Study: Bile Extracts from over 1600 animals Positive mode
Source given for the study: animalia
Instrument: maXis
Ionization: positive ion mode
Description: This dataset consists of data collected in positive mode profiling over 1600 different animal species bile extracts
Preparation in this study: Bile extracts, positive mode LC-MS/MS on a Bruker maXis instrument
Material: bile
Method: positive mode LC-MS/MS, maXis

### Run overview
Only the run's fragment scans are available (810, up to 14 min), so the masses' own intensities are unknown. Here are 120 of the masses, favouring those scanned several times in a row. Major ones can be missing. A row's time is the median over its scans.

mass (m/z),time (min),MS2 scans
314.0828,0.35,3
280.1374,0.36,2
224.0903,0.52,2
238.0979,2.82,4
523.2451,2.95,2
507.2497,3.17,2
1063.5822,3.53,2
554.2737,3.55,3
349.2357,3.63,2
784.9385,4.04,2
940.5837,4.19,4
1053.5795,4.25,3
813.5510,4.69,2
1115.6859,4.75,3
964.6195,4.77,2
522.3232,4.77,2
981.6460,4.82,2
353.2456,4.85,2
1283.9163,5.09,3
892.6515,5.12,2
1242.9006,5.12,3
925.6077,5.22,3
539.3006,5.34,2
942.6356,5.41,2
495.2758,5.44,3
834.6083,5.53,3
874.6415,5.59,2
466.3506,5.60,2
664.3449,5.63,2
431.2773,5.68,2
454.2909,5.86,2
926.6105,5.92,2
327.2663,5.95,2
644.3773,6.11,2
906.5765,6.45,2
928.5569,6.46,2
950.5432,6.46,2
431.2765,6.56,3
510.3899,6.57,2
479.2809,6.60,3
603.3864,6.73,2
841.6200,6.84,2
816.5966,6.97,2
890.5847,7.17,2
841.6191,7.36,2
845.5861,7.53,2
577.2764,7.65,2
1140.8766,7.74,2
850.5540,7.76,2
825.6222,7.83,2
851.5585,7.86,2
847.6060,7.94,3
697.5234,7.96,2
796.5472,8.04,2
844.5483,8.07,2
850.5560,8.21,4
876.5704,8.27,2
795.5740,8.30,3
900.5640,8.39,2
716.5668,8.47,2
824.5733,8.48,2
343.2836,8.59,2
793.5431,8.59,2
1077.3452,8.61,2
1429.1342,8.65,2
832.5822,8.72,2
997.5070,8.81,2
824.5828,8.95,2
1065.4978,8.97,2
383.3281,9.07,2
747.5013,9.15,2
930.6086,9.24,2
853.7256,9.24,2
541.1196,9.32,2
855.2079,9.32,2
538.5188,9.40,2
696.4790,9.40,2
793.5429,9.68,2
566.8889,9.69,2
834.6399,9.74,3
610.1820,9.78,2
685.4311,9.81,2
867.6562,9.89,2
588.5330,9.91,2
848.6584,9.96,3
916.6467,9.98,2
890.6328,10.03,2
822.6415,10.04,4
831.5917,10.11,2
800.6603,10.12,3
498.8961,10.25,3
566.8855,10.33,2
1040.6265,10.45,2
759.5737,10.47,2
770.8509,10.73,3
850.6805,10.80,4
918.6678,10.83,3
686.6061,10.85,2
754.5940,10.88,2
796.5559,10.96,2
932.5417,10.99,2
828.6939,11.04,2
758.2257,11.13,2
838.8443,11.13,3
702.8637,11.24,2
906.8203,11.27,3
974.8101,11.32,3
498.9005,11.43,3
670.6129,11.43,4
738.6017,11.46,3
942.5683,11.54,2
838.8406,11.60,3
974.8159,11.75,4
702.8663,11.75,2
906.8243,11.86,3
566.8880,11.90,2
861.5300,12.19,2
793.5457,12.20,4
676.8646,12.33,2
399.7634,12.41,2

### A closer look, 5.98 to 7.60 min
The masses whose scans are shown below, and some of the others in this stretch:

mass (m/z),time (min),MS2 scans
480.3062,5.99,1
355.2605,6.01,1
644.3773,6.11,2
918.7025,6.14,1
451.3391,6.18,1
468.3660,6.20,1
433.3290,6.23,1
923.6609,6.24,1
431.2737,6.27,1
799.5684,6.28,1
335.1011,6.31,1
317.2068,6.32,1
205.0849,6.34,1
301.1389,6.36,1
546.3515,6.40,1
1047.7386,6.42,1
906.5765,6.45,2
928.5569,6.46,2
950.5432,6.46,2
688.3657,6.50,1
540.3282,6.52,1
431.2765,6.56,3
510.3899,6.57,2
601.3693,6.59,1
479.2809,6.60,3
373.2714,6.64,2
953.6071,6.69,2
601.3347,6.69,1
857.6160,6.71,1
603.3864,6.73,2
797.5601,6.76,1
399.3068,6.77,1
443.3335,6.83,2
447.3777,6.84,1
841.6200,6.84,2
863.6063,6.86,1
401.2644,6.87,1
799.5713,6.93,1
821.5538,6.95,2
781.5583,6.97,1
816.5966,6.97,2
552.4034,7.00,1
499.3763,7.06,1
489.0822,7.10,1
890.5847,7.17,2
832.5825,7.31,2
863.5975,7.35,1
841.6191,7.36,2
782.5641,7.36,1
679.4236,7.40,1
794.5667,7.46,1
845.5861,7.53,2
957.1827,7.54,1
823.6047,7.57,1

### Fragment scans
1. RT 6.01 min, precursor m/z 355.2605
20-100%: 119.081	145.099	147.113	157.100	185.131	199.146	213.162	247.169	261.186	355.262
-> Ion C24H35O2+, likely [M+H-2H2O]+ of C24H38O4; structure open.

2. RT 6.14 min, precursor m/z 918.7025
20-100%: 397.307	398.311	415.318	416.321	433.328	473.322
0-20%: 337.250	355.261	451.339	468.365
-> Ion C54H96NO10+, likely [2M+NH4]+ of C27H46O5; structure open. Another ion of the same compound would help confirm this. Confidence 0.79.
Assigned peaks:
- 468.365 C27H50NO5+
- 451.339 C27H47O5+
- 433.328 C27H45O4+
- 415.318 C27H43O3+
- 397.307 C27H41O2+
- 355.261 C24H35O2+
- 337.250 C24H33O+

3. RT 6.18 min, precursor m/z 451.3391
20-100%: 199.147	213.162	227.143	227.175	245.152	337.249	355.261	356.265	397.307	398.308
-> Ion C27H47O5+, likely [M+H]+ of C27H46O5; structure open. Confidence 0.85.
Assigned peaks:
- 397.307 C27H41O2+ loss of 3 H2O
- 355.261 C24H35O2+
- 337.249 C24H33O+
- 245.152 C16H21O2+
- 227.143 C16H19O+
- 213.162 C16H21+
- 199.147 C15H19+
Structure candidates for C27H46O5 [M+H]+, most likely first:
- 45% CC(C)OC(=O)CCC(C)C1CCC2C3C(O)CC4CC(O)CCC4(C)C3CC(O)C12C
- 6% CCCC1C(O)C2C(CC(O)C3(C)C(C(C)CCC(=O)O)CCC23)C2(C)CCC(O)CC12
- 4% CCCOC(=O)CCC(C)C1CCC2C3C(O)CC4CC(O)CCC4(C)C3CC(O)C12C
- 45% none of these

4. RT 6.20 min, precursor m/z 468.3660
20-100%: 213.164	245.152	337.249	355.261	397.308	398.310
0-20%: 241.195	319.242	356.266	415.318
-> Comes out with scan 2, and the two masses fit one molecule, C27H46O5, as [2M+NH4]+ there and [M+NH4]+ here. The ion is then C27H50NO5+.
Assigned peaks:
- 415.318 C27H43O3+ loss of 2 H2O + NH3
- 397.308 C27H41O2+
- 355.261 C24H35O2+
- 337.249 C24H33O+
- 245.152 C16H21O2+
- 241.195 C18H25+
- 213.164 C16H21+
Structure candidates for C27H46O5 [M+NH4]+, most likely first:
- 45% CC(C)OC(=O)CCC(C)C1CCC2C3C(O)CC4CC(O)CCC4(C)C3CC(O)C12C
- 6% CCCOC(=O)CCC(C)C1CCC2C3C(O)CC4CC(O)CCC4(C)C3CC(O)C12C
- 5% CC(C)OC1CCC2(C)C(C1)CC(O)C1C2CC(O)C2(C)C(C(C)CCC(=O)O)CCC12
- 44% none of these

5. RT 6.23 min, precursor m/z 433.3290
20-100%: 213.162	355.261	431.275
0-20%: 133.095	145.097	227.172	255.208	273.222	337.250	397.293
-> Tentative composition C27H45O4+. Much of the strong signal is not assigned to this ion.

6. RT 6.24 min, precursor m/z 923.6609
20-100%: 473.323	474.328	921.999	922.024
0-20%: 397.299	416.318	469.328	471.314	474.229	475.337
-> Tentative composition C54H92NaO10+. Confidence 0.58.
Assigned peaks:
- 471.314 C22H47O10+

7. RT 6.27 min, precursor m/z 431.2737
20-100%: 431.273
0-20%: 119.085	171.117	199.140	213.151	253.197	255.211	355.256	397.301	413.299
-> Tentative composition C24H40NaO5+. A better scan would help confirm this.

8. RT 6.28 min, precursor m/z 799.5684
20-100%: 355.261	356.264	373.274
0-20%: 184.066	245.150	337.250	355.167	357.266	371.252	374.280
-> Tentatively CC(CCC(=O)OC1CCC2(C)C(C1)CC(O)C1C2CC(O)C2(C)C(C(C)CCC(=O)O)CCC12)C1CCC2C3C(O)CC4CC(O)CCC4(C)C3CC(O)C12C or a related isomer (C48H78O9, [M+H]+). Confidence 0.51.
Assigned peaks:
- 373.274 C24H37O3+
- 371.252 C24H35O3+
- 355.261 C24H35O2+
- 337.250 C24H33O+
Structure candidates for C48H78O9 [M+H]+, most likely first:
- 21% CC(CCC(=O)OC1CCC2(C)C(C1)CC(O)C1C2CC(O)C2(C)C(C(C)CCC(=O)O)CCC12)C1CCC2C3C(O)CC4CC(O)CCC4(C)C3CC(O)C12C
- 21% CC(CCC(=O)OC(=O)CCC(C)C1CCC2C3C(O)CC4CC(O)CCC4(C)C3CC(O)C12C)C1CCC2C3C(O)CC4CC(O)CCC4(C)C3CC(O)C12C
- 58% none of these

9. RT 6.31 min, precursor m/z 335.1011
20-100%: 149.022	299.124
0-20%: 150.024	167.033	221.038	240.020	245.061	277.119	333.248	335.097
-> Ion C16H21ClNaO4+, likely [M+Na]+ of C16H21ClO4; structure open. Confidence 0.91. Class: Benzene and substituted derivatives.
Assigned peaks:
- 335.097 C16H21ClNaO4+ (precursor)
- 299.124 C16H20NaO4+ loss of HCl
- 167.033 C8H7O4+ loss of C8H14ClNa
Structure candidates for C16H21ClO4 [M+Na]+, most likely first:
- 7% 1-O-butyl 2-O-(1-chlorobutyl) benzene-1,2-dicarboxylate, CCCCOC(=O)c1ccccc1C(=O)OC(Cl)CCC
- 6% 1-O-butyl 2-O-(4-chlorobutyl) benzene-1,2-dicarboxylate, CCCCOC(=O)c1ccccc1C(=O)OCCCCCl
- 87% none of these

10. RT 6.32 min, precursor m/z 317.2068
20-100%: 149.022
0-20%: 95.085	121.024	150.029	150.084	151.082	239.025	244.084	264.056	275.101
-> The ion is C18H30NaO3+. Another ion of the same compound would help confirm this.

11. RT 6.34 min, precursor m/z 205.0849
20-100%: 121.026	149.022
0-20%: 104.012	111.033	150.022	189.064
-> The ion is C12H13O3+. A better scan would help confirm this. Confidence 0.98.
Assigned peaks:
- 149.022 C8H5O3+ loss of C4H8

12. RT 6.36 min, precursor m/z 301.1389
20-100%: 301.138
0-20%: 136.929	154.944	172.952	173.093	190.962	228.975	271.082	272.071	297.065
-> Tentative composition C16H22NaO4+. A better scan would help confirm this.

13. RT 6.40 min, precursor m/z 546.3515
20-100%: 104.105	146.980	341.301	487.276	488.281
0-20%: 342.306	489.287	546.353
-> Lipid LPC 18:0 (C26H54NO7P, [M+Na]+), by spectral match. Branching and the place of the chain on the backbone are not determined.
Assigned peaks:
- 546.353 C26H54NNaO7P+ (precursor)
- 487.276 C23H45NaO7P+ loss of C3H9N
- 341.301 C21H41O3+
- 146.980 C2H5NaO4P+

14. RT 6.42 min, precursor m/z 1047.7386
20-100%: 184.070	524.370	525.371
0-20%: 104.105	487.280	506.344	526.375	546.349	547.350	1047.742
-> Appears at about the same time as scan 13, and together they fit one molecule, C26H54NO7P, as [M+Na]+ there and [2M+H]+ here. So this ion is probably C52H109N2O14P2+.

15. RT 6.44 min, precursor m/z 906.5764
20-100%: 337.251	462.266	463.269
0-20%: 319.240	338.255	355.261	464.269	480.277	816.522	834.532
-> [M+H]+ of C50H83NO11S; best candidate, uncertain: CC(CCC(=O)OC1CCC2(C)C(C1)CC(O)C1C2CC(O)C2(C)C(C(C)CCC(=O)NCCS(=O)(=O)O)CCC12)C1CCC2C3C(O)CC4CC(O)CCC4(C)C3CC(O)C12C. Confidence 0.68. Class: Steroids and steroid derivatives.
Assigned peaks:
- 834.532 C50H76NO7S+
- 319.240 C24H31+
Structure candidates for C50H83NO11S [M+H]+, most likely first:
- 68% CC(CCC(=O)OC1CCC2(C)C(C1)CC(O)C1C2CC(O)C2(C)C(C(C)CCC(=O)NCCS(=O)(=O)O)CCC12)C1CCC2C3C(O)CC4CC(O)CCC4(C)C3CC(O)C12C
- 12% CC(CCC(=O)NCCS(=O)(=O)OC1CCC2(C)C(C1)CC(O)C1C2CC(O)C2(C)C(C(C)CCC(=O)O)CCC12)C1CCC2C3C(O)CC4CC(O)CCC4(C)C3CC(O)C12C
- 20% none of these

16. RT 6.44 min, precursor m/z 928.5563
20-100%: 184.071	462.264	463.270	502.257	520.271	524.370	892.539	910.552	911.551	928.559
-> Comes out with scan 15, and the two masses fit one molecule, C50H83NO11S, as [M+H]+ there and [M+Na]+ here. Going by this scan only: Neutral losses: 2 H2O to 892.539. Formula: undetermined. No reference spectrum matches.

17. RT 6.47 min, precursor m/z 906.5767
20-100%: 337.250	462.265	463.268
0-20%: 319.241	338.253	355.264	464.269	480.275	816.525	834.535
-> [M+H]+ of C50H83NO11S; best candidate, uncertain: CC(CCC(=O)OC1CCC2(C)C(C1)CC(O)C1C2CC(O)C2(C)C(C(C)CCC(=O)NCCS(=O)(=O)O)CCC12)C1CCC2C3C(O)CC4CC(O)CCC4(C)C3CC(O)C12C. Confidence 0.68.
Assigned peaks:
- 834.535 C50H76NO7S+
- 337.250 C24H33O+
Structure candidates for C50H83NO11S [M+H]+, most likely first:
- 68% CC(CCC(=O)OC1CCC2(C)C(C1)CC(O)C1C2CC(O)C2(C)C(C(C)CCC(=O)NCCS(=O)(=O)O)CCC12)C1CCC2C3C(O)CC4CC(O)CCC4(C)C3CC(O)C12C
- 12% CC(CCC(=O)NCCS(=O)(=O)OC1CCC2(C)C(C1)CC(O)C1C2CC(O)C2(C)C(C(C)CCC(=O)O)CCC12)C1CCC2C3C(O)CC4CC(O)CCC4(C)C3CC(O)C12C
- 20% none of these

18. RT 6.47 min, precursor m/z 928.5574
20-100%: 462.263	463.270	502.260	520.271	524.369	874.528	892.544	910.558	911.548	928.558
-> Elutes with scan 15, and together they fit one molecule, C50H83NO11S, as [M+H]+ there and [M+Na]+ here. [M+Na]+ of C50H83NO11S; best candidate, uncertain: CC(CCC(=O)OC1CCC2(C)C(C1)CC(O)C1C2CC(O)C2(C)C(C(C)CCC(=O)NCCS(=O)(=O)O)CCC12)C1CCC2C3C(O)CC4CC(O)CCC4(C)C3CC(O)C12C. Confidence 0.62. Class: Steroids and steroid derivatives. Another ion of the same compound would help confirm this.

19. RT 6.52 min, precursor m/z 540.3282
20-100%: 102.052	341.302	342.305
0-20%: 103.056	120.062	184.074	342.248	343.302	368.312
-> The ion is C25H51NO9P+. Confidence 0.95.
Assigned peaks:
- 368.312 C22H42NO3+ loss of C3H9O6P
- 341.302 C21H41O3+ loss of C4H10NO6P

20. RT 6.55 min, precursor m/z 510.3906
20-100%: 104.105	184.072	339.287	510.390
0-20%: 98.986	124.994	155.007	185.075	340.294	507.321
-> Probably LPC O-18:0, C26H56NO6P, as [M+H]+. Confidence 0.71.
Assigned peaks:
- 510.390 C26H57NO6P+ (precursor)
- 184.072 C5H15NO4P+
- 104.105 C5H14NO+

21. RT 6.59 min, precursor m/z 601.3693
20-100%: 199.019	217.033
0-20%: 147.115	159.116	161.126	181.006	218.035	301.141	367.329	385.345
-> Ion C33H54NaO8+, likely [M+Na]+ of C33H54O8; structure open. Confidence 0.90.
Assigned peaks:
- 199.019 C6H8NaO6+
- 159.116 C12H15+

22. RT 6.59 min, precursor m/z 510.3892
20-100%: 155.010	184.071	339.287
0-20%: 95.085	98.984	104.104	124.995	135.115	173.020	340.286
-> Tentative composition C26H57NO6P+.

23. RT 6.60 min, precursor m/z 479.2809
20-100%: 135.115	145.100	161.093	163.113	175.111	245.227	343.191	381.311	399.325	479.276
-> Tentative composition C27H43O5S+. Confidence 0.69.
Assigned peaks:
- 479.276 C27H43O5S+ (precursor)
- 399.325 C27H43O2+ loss of SO3
- 381.311 C27H41O+ loss of H2O4S
- 175.111 C12H15O+
- 163.113 C8H19OS+
- 145.100 C11H13+
- 135.115 C10H15+
Structure candidates for C27H42O5S [M+H]+, most likely first:
- 11% CC(CCCC(C)C1CCC2C3C=CC4=CC(=O)CCC4(C)C3CCC12C)COS(=O)(=O)O (in silico)
- 89% none of these

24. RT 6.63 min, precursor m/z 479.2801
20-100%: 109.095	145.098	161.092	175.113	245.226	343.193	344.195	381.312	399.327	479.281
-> Tentative composition C27H43O5S+. Confidence 0.69.
Assigned peaks:
- 479.281 C27H43O5S+ (precursor)
- 399.327 C27H43O2+ loss of SO3
- 381.312 C27H41O+ loss of H2O4S
- 343.193 C18H31O4S+ loss of C9H12O
- 175.113 C9H19OS+
Structure candidates for C27H42O5S [M+H]+, most likely first:
- 11% CC(CCCC(C)C1CCC2C3C=CC4=CC(=O)CCC4(C)C3CCC12C)COS(=O)(=O)O (in silico)
- 89% none of these

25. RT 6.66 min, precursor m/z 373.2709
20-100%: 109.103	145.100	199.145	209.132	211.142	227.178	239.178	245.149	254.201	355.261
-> The ion is C24H37O3+. Confidence 0.93. Class: Steroids and steroid derivatives.
Assigned peaks:
- 355.261 C24H35O2+ loss of H2O
- 239.178 C18H23+ loss of C6H14O3
- 227.178 C17H23+ loss of C7H14O3
- 199.145 C15H19+ loss of C9H18O3
- 145.100 C11H13+

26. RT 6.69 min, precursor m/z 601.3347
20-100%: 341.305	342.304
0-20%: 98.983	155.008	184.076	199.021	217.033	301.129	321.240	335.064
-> Probably LPI 18:0, C27H53O12P, as [M+H]+. Confidence 0.72.
Assigned peaks:
- 341.305 C21H41O3+
- 301.129 C14H21O7+
- 217.033 C8H9O7+
- 199.021 C8H7O6+
- 98.983 H4O4P+

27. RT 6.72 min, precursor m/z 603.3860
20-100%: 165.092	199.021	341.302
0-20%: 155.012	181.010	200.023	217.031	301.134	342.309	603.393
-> Ion C33H56NaO8+, likely [M+Na]+ of C33H56O8; structure open. Confidence 0.81.
Assigned peaks:
- 341.302 C21H41O3+
- 181.010 C6H6NaO5+

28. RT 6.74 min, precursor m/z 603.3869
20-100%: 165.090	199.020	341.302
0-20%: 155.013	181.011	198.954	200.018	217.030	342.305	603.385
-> Ion C33H56NaO8+, likely [M+Na]+ of C33H56O8; structure open. Confidence 0.81. Class: Steroids and steroid derivatives.
Assigned peaks:
- 603.385 C33H56NaO8+ (precursor)
- 341.302 C21H41O3+
- 217.030 C6H10NaO7+
- 199.020 C6H8NaO6+
- 165.090 C10H13O2+

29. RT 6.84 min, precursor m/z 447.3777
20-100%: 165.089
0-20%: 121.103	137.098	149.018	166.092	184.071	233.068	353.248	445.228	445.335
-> Ion C29H51O3+, likely [M+H]+ of C29H50O3; structure open. A better scan would help confirm this. Confidence 0.87.
Assigned peaks:
- 165.089 C10H13O2+
Structure candidates for C29H50O3 [M+H]+, most likely first:
- 19% 13-hydroxy-alpha-tocopherol, Cc1c(C)c2c(c(C)c1O)CCC(C)(CCCC(C)CCCC(C)CCCC(C)CO)O2
- 4% Cc1c(C)c2c(c(C)c1O)CCC(C)(CCCC(C)CCCC(C)CCCC(C)(C)O)O2
- 4% Cc1c(C)c2c(c(C)c1O)CCC(C)(COCCC(C)CCCC(C)CCCC(C)C)O2
- 3% Tocopherylquinone, CC1=C(C)C(=O)C(CCC(C)(O)CCCC(C)CCCC(C)CCCC(C)C)=C(C)C1=O
- 70% none of these

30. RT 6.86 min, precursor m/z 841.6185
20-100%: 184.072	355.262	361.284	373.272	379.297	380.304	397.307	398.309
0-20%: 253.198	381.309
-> Formula: undetermined. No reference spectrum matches.

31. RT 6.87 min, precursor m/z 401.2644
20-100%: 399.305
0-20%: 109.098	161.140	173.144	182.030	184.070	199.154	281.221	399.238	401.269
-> Tentative composition C25H37O4+. A better scan would help confirm this. Much of the strong signal is not assigned to this ion.

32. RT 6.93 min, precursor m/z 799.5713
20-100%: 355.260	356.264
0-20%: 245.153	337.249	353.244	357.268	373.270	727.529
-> Tentatively CC(CCC(=O)OC1CCC2(C)C(C1)CC(O)C1C2CC(O)C2(C)C(C(C)CCC(=O)O)CCC12)C1CCC2C3C(O)CC4CC(O)CCC4(C)C3CC(O)C12C or a related isomer (C48H78O9, [M+H]+). Confidence 0.51.
Assigned peaks:
- 727.529 C48H71O5+
- 373.270 C24H37O3+
- 355.260 C24H35O2+
- 337.249 C24H33O+
- 245.153 C16H21O2+
Structure candidates for C48H78O9 [M+H]+, most likely first:
- 29% CC(CCC(=O)OC1CCC2(C)C(C1)CC(O)C1C2CC(O)C2(C)C(C(C)CCC(=O)O)CCC12)C1CCC2C3C(O)CC4CC(O)CCC4(C)C3CC(O)C12C
- 29% CC(CCC(=O)OC(=O)CCC(C)C1CCC2C3C(O)CC4CC(O)CCC4(C)C3CC(O)C12C)C1CCC2C3C(O)CC4CC(O)CCC4(C)C3CC(O)C12C
- 42% none of these

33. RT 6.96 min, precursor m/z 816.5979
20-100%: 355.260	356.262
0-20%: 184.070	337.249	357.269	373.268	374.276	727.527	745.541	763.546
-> Comes out with scan 32, and together they fit one molecule, C48H78O9, as [M+H]+ there and [M+NH4]+ here. So this ion is probably C48H82NO9+.
Assigned peaks:
- 763.546 C48H75O7+ loss of 2 H2O + NH3
- 745.541 C48H73O6+
- 727.527 C48H71O5+
- 373.268 C24H37O3+
- 355.260 C24H35O2+
- 337.249 C24H33O+
Structure candidates for C48H78O9 [M+NH4]+, most likely first:
- 28% CC(CCC(=O)OC1CCC2(C)C(C1)CC(O)C1C2CC(O)C2(C)C(C(C)CCC(=O)O)CCC12)C1CCC2C3C(O)CC4CC(O)CCC4(C)C3CC(O)C12C
- 6% CC(CCC(=O)OC(=O)CCC(C)C1CCC2C3C(O)CC4CC(O)CCC4(C)C3CC(O)C12C)C1CCC2C3C(O)CC4CC(O)CCC4(C)C3CC(O)C12C
- 4% CC(CCC(=O)O)C1CCC2C3C(O)CC4CCCC(C5CC(O)CC6CC(O)C7C8CCC(C(C)CCC(=O)O)C8(C)C(O)CC7C65C)C4(C)C3CC(O)C12C
- 62% none of these

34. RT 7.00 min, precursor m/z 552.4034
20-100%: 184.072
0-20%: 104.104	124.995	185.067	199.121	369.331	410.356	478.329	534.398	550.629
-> Ion C28H59NO7P+, likely [M+H]+ of C28H58NO7P; structure open. Confidence 0.90.
Assigned peaks:
- 369.331 C23H45O3+ loss of C5H14NO4P
- 184.072 C5H15NO4P+

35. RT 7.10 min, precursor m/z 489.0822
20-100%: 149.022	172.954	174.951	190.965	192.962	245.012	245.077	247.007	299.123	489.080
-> Ion C23H24Cl2NaO6+, likely [M+Na]+ of C23H24Cl2O6; structure open. Confidence 0.98. Class: Benzene and substituted derivatives.
Assigned peaks:
- 489.080 C23H24Cl2NaO6+ (precursor)
- 247.007 C14H9Cl2+
- 149.022 C8H5O3+

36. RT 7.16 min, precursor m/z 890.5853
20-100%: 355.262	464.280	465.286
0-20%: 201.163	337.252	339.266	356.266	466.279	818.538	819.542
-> Ion C50H84NO10S+, likely [M+H]+ of C50H83NO10S; structure open. Confidence 0.77.
Assigned peaks:
- 819.542 C47H79O9S+ loss of C3H5NO
- 818.538 C50H76NO6S+
- 339.266 C24H35O+
- 201.163 C15H21+
Structure candidates for C50H83NO10S [M+H]+, most likely first:
- 22% CC(CCC(=O)NCCS(=O)(=O)O)C1CCC2C3C(O)CC4CC(OC(=O)CCC(C)C5CCC6C7C(O)CC8CC(O)CCC8(C)C7CC(O)C56C)CCC4(C)C3CCC12C
- 4% CC(CCC(=O)NCCS(=O)(=O)O)C1CCC2C3CCC4CC(OC(=O)CCC(C)C5CCC6C7C(O)CC8CC(O)CCC8(C)C7CC(O)C56C)CCC4(C)C3CC(O)C12C (in silico)
- 74% none of these

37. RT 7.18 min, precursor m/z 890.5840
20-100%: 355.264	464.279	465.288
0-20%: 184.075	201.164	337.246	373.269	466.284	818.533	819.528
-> Ion C50H84NO10S+, likely [M+H]+ of C50H83NO10S; structure open. Confidence 0.76. Class: Steroids and steroid derivatives.
Assigned peaks:
- 818.533 C50H76NO6S+
- 373.269 C24H37O3+
Structure candidates for C50H83NO10S [M+H]+, most likely first:
- 22% CC(CCC(=O)NCCS(=O)(=O)O)C1CCC2C3C(O)CC4CC(OC(=O)CCC(C)C5CCC6C7C(O)CC8CC(O)CCC8(C)C7CC(O)C56C)CCC4(C)C3CCC12C
- 4% CC(CCC(=O)NCCS(=O)(=O)O)C1CCC2C3CCC4CC(OC(=O)CCC(C)C5CCC6C7C(O)CC8CC(O)CCC8(C)C7CC(O)C56C)CCC4(C)C3CC(O)C12C (in silico)
- 74% none of these

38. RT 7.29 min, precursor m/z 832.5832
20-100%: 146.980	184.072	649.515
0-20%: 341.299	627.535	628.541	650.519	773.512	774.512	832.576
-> Tentative composition C46H84NNaO8P+. Confidence 0.61.
Assigned peaks:
- 832.576 C46H84NNaO8P+ (precursor)
- 773.512 C43H75NaO8P+ loss of C3H9N
- 146.980 C2H5NaO4P+

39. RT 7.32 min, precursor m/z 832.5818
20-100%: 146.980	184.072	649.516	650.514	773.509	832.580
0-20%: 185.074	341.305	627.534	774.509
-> Tentative composition C46H84NNaO8P+. Confidence 0.61.
Assigned peaks:
- 832.580 C46H84NNaO8P+ (precursor)
- 773.509 C43H75NaO8P+ loss of C3H9N
- 341.305 C21H41O3+
- 146.980 C2H5NaO4P+

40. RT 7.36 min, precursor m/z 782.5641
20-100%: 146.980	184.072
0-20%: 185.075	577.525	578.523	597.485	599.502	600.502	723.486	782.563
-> C42H82NO8P, [M+Na]+: PC 34:1 or an isomer (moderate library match). Only the total of carbons and double bonds is known.
Assigned peaks:
- 782.563 C42H82NNaO8P+ (precursor)
- 723.486 C39H73NaO8P+ loss of C3H9N
- 146.980 C2H5NaO4P+

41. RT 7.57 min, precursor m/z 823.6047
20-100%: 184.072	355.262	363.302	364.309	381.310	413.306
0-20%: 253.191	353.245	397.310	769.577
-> Tentative composition C47H85NO8P+.

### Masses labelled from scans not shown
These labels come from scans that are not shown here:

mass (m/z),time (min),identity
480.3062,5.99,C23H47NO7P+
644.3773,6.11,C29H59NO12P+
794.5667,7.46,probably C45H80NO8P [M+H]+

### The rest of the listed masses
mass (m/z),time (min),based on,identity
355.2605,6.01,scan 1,probably C24H38O4 [M+H-2H2O]+
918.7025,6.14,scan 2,probably C27H46O5 [2M+NH4]+
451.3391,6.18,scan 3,probably C27H46O5 [M+H]+
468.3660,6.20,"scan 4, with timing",probably [M+NH4]+ of the molecule that gives 451.3391 (C27H46O5)
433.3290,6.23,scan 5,tentatively C27H45O4+ (the spectrum may be mixed)
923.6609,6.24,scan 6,tentatively C54H92NaO10+
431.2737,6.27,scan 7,tentatively C24H40NaO5+
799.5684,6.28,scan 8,"tentatively CC(CCC(=O)OC1CCC2(C)C(C1)CC(O)C1C2CC(O)C2(C)C(C(C)CCC(=O)O)CCC12)C1CCC2C3C(O)CC4CC(O)CCC4(C)C3CC(O)C12C or an isomer, C48H78O9 [M+H]+"
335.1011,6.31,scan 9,probably C16H21ClO4 [M+Na]+
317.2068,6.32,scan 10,probably C18H30NaO3+
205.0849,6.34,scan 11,probably C12H13O3+
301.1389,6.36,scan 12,tentatively C16H22NaO4+
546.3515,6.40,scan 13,"putatively LPC 18:0, C26H54NO7P [M+Na]+"
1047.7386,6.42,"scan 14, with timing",probably [2M+H]+ of the molecule that gives 546.3515 (putatively LPC 18:0)
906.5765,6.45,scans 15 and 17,"tentatively CC(CCC(=O)OC1CCC2(C)C(C1)CC(O)C1C2CC(O)C2(C)C(C(C)CCC(=O)NCCS(=O)(=O)O)CCC12)C1CCC2C3C(O)CC4CC(O)CCC4(C)C3CC(O)C12C, C50H83NO11S [M+H]+"
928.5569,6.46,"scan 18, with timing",probably [M+Na]+ of the molecule that gives 906.5765 (C50H83NO11S)
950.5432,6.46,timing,probably [M+2Na-H]+ of the molecule that gives 906.5765 (C50H83NO11S)
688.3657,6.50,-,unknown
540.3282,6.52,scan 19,C25H51NO9P+
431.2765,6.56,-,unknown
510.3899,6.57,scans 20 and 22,"likely LPC O-18:0, C26H56NO6P [M+H]+"
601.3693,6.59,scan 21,probably C33H54O8 [M+Na]+
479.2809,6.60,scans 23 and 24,tentatively C27H43O5S+
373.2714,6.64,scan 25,C24H37O3+
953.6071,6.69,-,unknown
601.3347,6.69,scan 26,"likely LPI 18:0, C27H53O12P [M+H]+"
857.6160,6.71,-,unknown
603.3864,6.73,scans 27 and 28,probably C33H56O8 [M+Na]+
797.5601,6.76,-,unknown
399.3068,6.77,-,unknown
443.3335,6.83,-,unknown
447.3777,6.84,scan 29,probably C29H50O3 [M+H]+
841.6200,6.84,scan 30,unknown
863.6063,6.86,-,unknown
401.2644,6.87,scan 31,tentatively C25H37O4+ (the spectrum may be mixed)
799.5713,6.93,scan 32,"tentatively CC(CCC(=O)OC1CCC2(C)C(C1)CC(O)C1C2CC(O)C2(C)C(C(C)CCC(=O)O)CCC12)C1CCC2C3C(O)CC4CC(O)CCC4(C)C3CC(O)C12C or an isomer, C48H78O9 [M+H]+"
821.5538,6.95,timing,probably [M+Na]+ of the molecule that gives 799.5713 (C48H78O9)
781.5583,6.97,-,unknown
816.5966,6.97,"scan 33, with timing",probably [M+NH4]+ of the molecule that gives 799.5713 (C48H78O9)
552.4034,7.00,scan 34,probably C28H58NO7P [M+H]+
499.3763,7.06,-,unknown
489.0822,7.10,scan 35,probably C23H24Cl2O6 [M+Na]+
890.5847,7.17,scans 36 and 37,probably C50H83NO10S [M+H]+
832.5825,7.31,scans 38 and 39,tentatively C46H84NNaO8P+
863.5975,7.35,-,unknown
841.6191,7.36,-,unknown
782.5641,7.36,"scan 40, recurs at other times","tentatively PC 34:1 or an isomer, C42H82NO8P [M+Na]+ (perhaps background, or a peak's tail)"
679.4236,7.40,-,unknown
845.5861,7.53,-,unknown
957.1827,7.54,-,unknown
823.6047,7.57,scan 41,perhaps an isotope peak of C47H85NO8P+

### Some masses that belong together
- At 6.18 min, 2 masses probably come from one molecule, C27H46O5: 451.3391 [M+H]+ and 468.3660 [M+NH4]+.
- At 6.40 min, 2 masses probably come from one molecule, putatively LPC 18:0 (C26H54NO7P): 546.3515 [M+Na]+ and 1047.7386 [2M+H]+.
- At 6.45 min, 3 masses probably come from one molecule, tentatively CC(CCC(=O)OC1CCC2(C)C(C1)CC(O)C1C2CC(O)C2(C)C(C(C)CCC(=O)NCCS(=O)(=O)O)CCC12)C1CCC2C3C(O)CC4CC(O)CCC4(C)C3CC(O)C12C (C50H83NO11S): 906.5765 [M+H]+, 928.5569 [M+Na]+ and 950.5432 [M+2Na-H]+.
- At 6.93 min, 3 masses probably come from one molecule, tentatively CC(CCC(=O)OC1CCC2(C)C(C1)CC(O)C1C2CC(O)C2(C)C(C(C)CCC(=O)O)CCC12)C1CCC2C3C(O)CC4CC(O)CCC4(C)C3CC(O)C12C or an isomer (C48H78O9): 799.5713 [M+H]+, 821.5538 [M+Na]+ and 816.5966 [M+NH4]+.